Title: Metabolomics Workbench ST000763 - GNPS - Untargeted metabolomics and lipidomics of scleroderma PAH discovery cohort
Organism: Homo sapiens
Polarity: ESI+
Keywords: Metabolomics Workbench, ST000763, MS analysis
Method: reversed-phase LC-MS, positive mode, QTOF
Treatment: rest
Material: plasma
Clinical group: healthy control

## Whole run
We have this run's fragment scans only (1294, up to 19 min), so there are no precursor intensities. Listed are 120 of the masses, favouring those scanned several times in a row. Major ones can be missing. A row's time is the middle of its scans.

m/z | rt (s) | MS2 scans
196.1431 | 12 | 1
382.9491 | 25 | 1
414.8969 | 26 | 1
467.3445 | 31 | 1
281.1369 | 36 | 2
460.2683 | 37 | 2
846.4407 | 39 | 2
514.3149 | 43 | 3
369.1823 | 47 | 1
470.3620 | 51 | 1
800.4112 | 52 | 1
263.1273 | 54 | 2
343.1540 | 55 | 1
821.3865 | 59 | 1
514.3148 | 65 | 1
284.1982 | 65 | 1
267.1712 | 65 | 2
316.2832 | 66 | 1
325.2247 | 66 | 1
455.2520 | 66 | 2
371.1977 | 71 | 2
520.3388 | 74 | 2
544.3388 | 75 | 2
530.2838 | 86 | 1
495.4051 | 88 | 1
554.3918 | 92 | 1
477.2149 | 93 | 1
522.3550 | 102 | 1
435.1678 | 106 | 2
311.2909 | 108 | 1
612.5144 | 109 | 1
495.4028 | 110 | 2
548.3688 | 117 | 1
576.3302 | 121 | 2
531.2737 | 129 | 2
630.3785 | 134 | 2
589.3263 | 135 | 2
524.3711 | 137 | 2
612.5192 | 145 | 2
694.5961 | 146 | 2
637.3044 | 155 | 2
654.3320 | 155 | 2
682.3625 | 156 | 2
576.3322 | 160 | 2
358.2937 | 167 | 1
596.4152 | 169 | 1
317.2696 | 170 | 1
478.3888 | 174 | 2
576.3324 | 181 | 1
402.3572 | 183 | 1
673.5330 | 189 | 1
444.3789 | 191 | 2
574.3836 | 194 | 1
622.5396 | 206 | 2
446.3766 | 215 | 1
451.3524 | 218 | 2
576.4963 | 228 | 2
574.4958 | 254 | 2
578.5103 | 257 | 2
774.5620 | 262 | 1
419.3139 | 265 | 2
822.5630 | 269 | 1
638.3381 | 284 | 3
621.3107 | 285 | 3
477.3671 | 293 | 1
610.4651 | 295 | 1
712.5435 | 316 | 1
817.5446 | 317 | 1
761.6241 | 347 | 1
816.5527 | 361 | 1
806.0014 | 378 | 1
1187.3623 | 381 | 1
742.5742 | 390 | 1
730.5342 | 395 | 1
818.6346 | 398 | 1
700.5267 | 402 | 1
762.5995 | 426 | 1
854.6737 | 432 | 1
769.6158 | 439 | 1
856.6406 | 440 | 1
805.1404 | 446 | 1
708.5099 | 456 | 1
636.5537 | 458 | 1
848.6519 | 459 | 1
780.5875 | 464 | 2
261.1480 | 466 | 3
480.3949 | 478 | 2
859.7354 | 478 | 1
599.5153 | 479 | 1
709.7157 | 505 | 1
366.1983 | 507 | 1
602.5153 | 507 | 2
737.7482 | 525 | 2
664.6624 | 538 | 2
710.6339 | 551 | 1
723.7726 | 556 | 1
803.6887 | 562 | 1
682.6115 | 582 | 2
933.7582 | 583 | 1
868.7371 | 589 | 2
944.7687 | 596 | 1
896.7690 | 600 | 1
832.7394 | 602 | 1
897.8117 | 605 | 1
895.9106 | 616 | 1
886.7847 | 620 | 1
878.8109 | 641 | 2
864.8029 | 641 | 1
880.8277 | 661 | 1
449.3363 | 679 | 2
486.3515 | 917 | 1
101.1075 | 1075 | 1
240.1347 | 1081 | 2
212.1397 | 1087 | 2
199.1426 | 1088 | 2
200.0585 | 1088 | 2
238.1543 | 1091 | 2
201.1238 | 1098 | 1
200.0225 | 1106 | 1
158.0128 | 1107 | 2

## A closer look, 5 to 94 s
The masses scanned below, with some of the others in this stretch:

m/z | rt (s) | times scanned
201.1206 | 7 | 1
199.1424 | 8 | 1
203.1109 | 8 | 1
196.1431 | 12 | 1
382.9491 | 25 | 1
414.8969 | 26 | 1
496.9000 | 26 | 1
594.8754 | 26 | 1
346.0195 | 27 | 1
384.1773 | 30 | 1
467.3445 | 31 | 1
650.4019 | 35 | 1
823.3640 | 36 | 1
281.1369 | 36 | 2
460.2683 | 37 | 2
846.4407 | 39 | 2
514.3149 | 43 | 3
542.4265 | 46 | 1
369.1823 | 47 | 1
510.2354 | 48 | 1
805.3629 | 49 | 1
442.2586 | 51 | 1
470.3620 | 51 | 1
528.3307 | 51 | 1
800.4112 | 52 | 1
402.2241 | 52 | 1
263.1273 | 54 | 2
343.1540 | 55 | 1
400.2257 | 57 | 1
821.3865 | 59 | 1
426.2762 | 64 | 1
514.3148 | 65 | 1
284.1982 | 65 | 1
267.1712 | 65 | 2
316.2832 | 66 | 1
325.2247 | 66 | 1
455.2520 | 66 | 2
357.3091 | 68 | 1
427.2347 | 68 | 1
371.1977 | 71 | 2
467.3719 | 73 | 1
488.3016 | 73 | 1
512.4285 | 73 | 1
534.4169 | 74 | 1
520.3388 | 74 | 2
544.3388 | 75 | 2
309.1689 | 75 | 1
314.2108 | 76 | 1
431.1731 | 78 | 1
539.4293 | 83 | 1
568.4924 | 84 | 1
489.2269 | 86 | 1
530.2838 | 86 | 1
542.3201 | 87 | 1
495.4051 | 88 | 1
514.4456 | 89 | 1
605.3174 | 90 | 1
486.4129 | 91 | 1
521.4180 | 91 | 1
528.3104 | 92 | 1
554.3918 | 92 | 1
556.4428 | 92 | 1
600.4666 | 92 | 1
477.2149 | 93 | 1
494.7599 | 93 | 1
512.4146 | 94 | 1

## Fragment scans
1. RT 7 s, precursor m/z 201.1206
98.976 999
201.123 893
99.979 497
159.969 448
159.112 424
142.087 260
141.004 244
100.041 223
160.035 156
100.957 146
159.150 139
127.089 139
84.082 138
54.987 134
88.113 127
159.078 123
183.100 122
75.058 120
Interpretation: By mass alone: 88.113 C5H14N+.

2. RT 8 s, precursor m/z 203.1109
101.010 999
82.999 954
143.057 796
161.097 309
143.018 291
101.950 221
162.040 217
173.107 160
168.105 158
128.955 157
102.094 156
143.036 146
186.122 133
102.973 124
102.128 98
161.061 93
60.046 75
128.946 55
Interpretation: Unknown.

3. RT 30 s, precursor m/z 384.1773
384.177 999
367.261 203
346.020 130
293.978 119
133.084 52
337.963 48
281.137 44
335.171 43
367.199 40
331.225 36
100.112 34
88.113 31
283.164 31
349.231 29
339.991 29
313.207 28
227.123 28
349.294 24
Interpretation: By mass alone: 100.112 C6H14N+, 88.113 C5H14N+.

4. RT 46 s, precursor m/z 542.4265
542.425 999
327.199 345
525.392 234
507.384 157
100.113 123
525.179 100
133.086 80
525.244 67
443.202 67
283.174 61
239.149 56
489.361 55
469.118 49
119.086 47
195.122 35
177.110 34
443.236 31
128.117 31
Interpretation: By mass alone: 119.086 C9H11+.

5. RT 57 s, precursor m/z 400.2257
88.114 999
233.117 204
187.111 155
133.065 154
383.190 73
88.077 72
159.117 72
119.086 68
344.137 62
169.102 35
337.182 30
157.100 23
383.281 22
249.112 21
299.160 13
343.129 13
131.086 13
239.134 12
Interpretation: By mass alone: 159.117 C12H15+, 119.086 C9H11+.

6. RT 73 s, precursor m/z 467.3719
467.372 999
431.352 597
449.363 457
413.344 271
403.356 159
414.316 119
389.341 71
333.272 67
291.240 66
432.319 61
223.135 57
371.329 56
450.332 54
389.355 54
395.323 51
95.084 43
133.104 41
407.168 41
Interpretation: Tentative composition C28H51O5+.
Peaks: 389.341 C26H45O2+ loss of C2H6O3 | 403.356 C27H47O2+ loss of CH2O2 + H2O | 413.344 C28H45O2+ loss of 3 H2O | 431.352 C28H47O3+ loss of 2 H2O | 449.363 C28H49O4+ loss of H2O | 467.372 C28H51O5+ precursor

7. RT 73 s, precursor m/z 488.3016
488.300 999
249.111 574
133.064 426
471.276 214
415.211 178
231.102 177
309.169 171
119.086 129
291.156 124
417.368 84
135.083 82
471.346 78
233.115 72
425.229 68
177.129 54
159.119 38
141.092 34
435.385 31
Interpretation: Mass differences fit NH3 to 471.276. By mass alone: 141.092 C8H13O2+, 119.086 C9H11+.

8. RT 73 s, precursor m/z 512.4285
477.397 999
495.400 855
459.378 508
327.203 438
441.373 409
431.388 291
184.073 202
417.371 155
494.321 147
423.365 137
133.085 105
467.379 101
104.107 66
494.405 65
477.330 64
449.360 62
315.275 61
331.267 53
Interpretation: Tentative composition C30H58NO5+. This ion alone may not settle the call.
Peaks: 104.107 C5H14NO+ | 417.371 C28H49O2+ | 423.365 C30H47O+ | 431.388 C29H51O2+ | 441.373 C30H49O2+ | 449.360 C28H49O4+ | 477.397 C30H53O4+ loss of H2O + NH3

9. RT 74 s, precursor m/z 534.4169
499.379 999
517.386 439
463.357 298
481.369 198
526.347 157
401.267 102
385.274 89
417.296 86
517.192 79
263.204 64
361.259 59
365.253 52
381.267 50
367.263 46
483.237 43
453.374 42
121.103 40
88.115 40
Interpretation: Tentative composition C32H56NO5+. This scan alone may not settle the call.
Peaks: 453.374 C31H49O2+ | 463.357 C32H47O2+ | 481.369 C32H49O3+ loss of 2 H2O + NH3 | 499.379 C32H51O4+ loss of H2O + NH3 | 517.386 C32H53O5+ loss of NH3

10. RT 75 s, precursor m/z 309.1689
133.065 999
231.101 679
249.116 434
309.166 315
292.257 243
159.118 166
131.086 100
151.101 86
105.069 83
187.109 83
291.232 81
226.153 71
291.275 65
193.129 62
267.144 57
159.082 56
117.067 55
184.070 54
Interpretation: Tentative composition C17H25O5+. This scan alone may not settle the call.
Peaks: 105.069 C8H9+ | 131.086 C10H11+ loss of C7H14O5 | 133.065 C9H9O+ loss of C8H16O4 | 159.118 C12H15+ loss of C5H10O5 | 231.101 C14H15O3+

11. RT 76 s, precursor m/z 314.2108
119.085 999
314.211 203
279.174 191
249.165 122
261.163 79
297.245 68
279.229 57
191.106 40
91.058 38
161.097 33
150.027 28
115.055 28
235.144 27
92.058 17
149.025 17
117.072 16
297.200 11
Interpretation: Ion C20H28NO2+, likely [M+NH4]+ of C20H24O2; structure open.
Peaks: 119.085 C9H11+ loss of C11H17NO2 | 249.165 C19H21+ | 261.163 C20H21+ loss of 2 H2O + NH3 | 279.174 C20H23O+ loss of H2O + NH3 | 314.211 C20H28NO2+ precursor

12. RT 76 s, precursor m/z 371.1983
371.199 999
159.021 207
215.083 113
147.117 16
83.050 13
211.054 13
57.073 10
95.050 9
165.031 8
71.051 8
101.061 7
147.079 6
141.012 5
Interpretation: Reads as metal adduct ion.

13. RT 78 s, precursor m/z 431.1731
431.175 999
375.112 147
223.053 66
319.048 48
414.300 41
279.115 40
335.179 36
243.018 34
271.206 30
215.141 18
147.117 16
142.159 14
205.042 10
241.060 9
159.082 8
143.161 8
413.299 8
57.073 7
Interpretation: Mass differences fit C4H8 to 375.112. By mass alone: 147.117 C11H15+, 142.159 C9H20N+.

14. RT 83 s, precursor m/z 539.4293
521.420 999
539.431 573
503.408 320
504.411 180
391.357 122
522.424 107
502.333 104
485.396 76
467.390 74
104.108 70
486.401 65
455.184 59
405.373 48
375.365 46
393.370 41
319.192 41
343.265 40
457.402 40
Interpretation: Tentative composition C32H59O6+. This scan alone may not settle the call.
Peaks: 375.365 C26H47O+ loss of C6H12O5 | 391.357 C26H47O2+ loss of C6H12O4 | 405.373 C27H49O2+ loss of C5H10O4 | 467.390 C32H51O2+ | 503.408 C32H55O4+ loss of 2 H2O | 521.420 C32H57O5+ loss of H2O | 539.431 C32H59O6+ precursor

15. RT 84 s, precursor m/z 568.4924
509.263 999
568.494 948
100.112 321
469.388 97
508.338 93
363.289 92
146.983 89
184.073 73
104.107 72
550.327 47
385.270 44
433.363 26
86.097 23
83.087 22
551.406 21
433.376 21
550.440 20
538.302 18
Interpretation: By mass alone: 104.107 C5H14NO+, 100.112 C6H14N+.

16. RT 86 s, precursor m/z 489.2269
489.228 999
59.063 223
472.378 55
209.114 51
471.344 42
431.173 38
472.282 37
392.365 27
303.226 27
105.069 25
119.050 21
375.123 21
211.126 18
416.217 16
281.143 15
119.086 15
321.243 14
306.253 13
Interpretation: By mass alone: 119.086 C9H11+, 105.069 C8H9+.

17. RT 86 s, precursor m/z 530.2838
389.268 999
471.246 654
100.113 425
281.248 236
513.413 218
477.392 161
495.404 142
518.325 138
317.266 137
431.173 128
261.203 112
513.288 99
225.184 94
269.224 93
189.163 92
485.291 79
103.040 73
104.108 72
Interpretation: By mass alone: 104.108 C5H14NO+, 100.113 C6H14N+.

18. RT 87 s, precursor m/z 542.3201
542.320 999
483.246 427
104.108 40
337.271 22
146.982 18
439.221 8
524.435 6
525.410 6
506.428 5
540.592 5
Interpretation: Ion C26H50NNaO7P+, likely [M+Na]+ of C26H50NO7P; structure open. Class: Glycerophospholipids.
Peaks: 104.108 C5H14NO+ | 146.982 C2H5NaO4P+ | 337.271 C19H38NaO3+ | 483.246 C23H41NaO7P+ loss of C3H9N | 542.320 C26H50NNaO7P+ precursor

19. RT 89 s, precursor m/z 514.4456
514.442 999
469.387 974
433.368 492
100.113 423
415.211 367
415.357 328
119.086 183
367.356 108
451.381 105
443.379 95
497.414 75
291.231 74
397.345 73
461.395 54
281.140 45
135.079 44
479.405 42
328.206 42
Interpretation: Tentative composition C30H60NO5+.
Peaks: 119.086 C9H11+ | 367.356 C24H47O2+ loss of C6H13NO3 | 397.345 C28H45O+ | 415.357 C28H47O2+ | 433.368 C28H49O3+ | 451.381 C28H51O4+ | 469.387 C28H53O5+ loss of C2H7N | 514.442 C30H60NO5+ precursor

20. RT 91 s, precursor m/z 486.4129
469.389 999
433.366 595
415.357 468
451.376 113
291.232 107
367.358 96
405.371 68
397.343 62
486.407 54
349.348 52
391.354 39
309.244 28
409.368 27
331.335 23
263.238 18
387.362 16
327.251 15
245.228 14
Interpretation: Mass differences fit NH3 to 469.389, H2O + NH3 to 451.376. Candidate ion formulas, none certain: C28H56NO5+ 0.77. The first would be C28H52O5 as [M+NH4]+. If C28H56NO5+: fragment formulas: 469.389 C28H53O5+, 433.366 C28H49O3+, 415.357 C28H47O2+, 405.371 C27H49O2+, 367.358 C24H47O2+, 349.348 C24H45O+.

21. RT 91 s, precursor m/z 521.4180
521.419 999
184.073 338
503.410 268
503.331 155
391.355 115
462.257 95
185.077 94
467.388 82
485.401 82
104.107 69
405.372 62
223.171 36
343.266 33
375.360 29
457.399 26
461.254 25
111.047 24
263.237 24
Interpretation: Mass differences fit H2O to 503.410, 3 H2O to 467.388. By mass alone: 104.107 C5H14NO+.

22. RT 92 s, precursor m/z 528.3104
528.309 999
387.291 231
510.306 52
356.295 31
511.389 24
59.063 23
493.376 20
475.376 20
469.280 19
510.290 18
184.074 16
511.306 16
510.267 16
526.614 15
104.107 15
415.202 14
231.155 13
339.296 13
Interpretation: Tentative composition C27H47NO7P+. This scan alone may not settle the call.
Peaks: 104.107 C5H14NO+ | 184.074 C5H15NO4P+ | 356.295 C24H38NO+ loss of C3H9O6P | 387.291 C25H39O3+ loss of C2H8NO4P | 415.202 C24H32O4P+ | 528.309 C27H47NO7P+ precursor

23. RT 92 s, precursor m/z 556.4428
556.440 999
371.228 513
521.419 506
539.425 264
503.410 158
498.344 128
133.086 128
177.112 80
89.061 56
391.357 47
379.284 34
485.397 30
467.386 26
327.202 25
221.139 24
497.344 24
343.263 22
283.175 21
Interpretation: Tentatively Octaethylene glycol monododecyl ether, CCCCCCCCCCCCOCCOCCOCCOCCOCCOCCOCCOCCO or a related isomer (C28H58O9, [M+NH4]+).

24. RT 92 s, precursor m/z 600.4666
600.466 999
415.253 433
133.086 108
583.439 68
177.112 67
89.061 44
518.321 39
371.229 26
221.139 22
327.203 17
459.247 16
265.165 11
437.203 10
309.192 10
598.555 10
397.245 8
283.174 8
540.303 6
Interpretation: Tentatively Polidocanol, CCCCCCCCCCCCOCCOCCOCCOCCOCCOCCOCCOCCOCCO or a related isomer (C30H62O10, [M+NH4]+). Class: Organooxygen compounds.
Peaks: 133.086 C6H13O3+ | 177.112 C8H17O4+ | 221.139 C10H21O5+ | 371.229 C16H35O9+ | 415.253 C18H39O10+ loss of C12H27N | 583.439 C30H63O10+ loss of NH3 | 600.466 C30H66NO10+ precursor

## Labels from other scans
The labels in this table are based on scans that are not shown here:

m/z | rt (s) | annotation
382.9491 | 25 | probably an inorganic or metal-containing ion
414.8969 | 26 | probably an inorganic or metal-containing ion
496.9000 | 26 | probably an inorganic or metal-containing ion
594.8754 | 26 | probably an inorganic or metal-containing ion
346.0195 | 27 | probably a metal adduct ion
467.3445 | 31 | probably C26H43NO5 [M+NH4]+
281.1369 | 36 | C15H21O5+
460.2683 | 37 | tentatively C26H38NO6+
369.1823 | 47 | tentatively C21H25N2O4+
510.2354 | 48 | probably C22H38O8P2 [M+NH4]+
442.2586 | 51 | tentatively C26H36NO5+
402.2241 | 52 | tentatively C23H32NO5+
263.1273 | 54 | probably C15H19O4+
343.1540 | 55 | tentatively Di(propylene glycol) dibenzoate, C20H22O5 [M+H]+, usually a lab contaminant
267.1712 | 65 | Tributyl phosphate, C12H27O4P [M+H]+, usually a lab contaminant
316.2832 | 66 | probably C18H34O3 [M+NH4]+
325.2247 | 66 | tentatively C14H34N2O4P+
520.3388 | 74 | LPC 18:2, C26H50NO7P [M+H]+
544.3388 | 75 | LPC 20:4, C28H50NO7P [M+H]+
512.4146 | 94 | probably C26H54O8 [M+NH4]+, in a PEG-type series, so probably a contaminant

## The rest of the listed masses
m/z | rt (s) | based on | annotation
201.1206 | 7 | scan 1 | no label
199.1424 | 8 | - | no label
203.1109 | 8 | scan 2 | no label
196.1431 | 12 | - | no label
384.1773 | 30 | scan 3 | no label
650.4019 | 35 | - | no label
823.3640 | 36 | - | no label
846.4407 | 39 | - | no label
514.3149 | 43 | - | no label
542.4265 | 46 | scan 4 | no label
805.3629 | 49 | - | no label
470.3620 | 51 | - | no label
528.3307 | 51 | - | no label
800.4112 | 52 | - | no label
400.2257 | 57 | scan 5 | no label
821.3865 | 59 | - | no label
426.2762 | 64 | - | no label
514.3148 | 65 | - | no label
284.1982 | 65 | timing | probably [M+NH4]+ of the molecule that gives 267.1712 (Tributyl phosphate), usually a lab contaminant
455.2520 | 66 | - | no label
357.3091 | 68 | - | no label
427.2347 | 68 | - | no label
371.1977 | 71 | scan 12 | probably a metal adduct ion
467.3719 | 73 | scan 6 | tentatively C28H51O5+
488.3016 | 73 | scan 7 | no label
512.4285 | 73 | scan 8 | tentatively C30H58NO5+
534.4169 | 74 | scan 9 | tentatively C32H56NO5+
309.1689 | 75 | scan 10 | tentatively C17H25O5+
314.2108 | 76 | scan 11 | probably C20H24O2 [M+NH4]+
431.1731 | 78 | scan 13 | no label
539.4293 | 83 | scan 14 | tentatively C32H59O6+
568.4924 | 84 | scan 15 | no label
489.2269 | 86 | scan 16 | no label
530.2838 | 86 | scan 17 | no label
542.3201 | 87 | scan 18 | probably C26H50NO7P [M+Na]+
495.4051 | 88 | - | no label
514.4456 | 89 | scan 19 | tentatively C30H60NO5+
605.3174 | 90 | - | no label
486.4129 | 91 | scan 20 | no label
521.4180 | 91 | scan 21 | no label
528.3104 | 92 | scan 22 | tentatively C27H47NO7P+
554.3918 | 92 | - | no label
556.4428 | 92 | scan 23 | tentatively Octaethylene glycol monododecyl ether or an isomer, C28H58O9 [M+NH4]+, usually a lab contaminant
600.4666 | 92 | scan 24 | tentatively Polidocanol or an isomer, C30H62O10 [M+NH4]+, usually a lab contaminant
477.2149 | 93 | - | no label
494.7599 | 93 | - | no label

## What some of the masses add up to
- At 65 s, 2 masses probably come from one molecule, Tributyl phosphate (C12H27O4P), usually a lab contaminant: 267.1712 [M+H]+ and 284.1982 [M+NH4]+.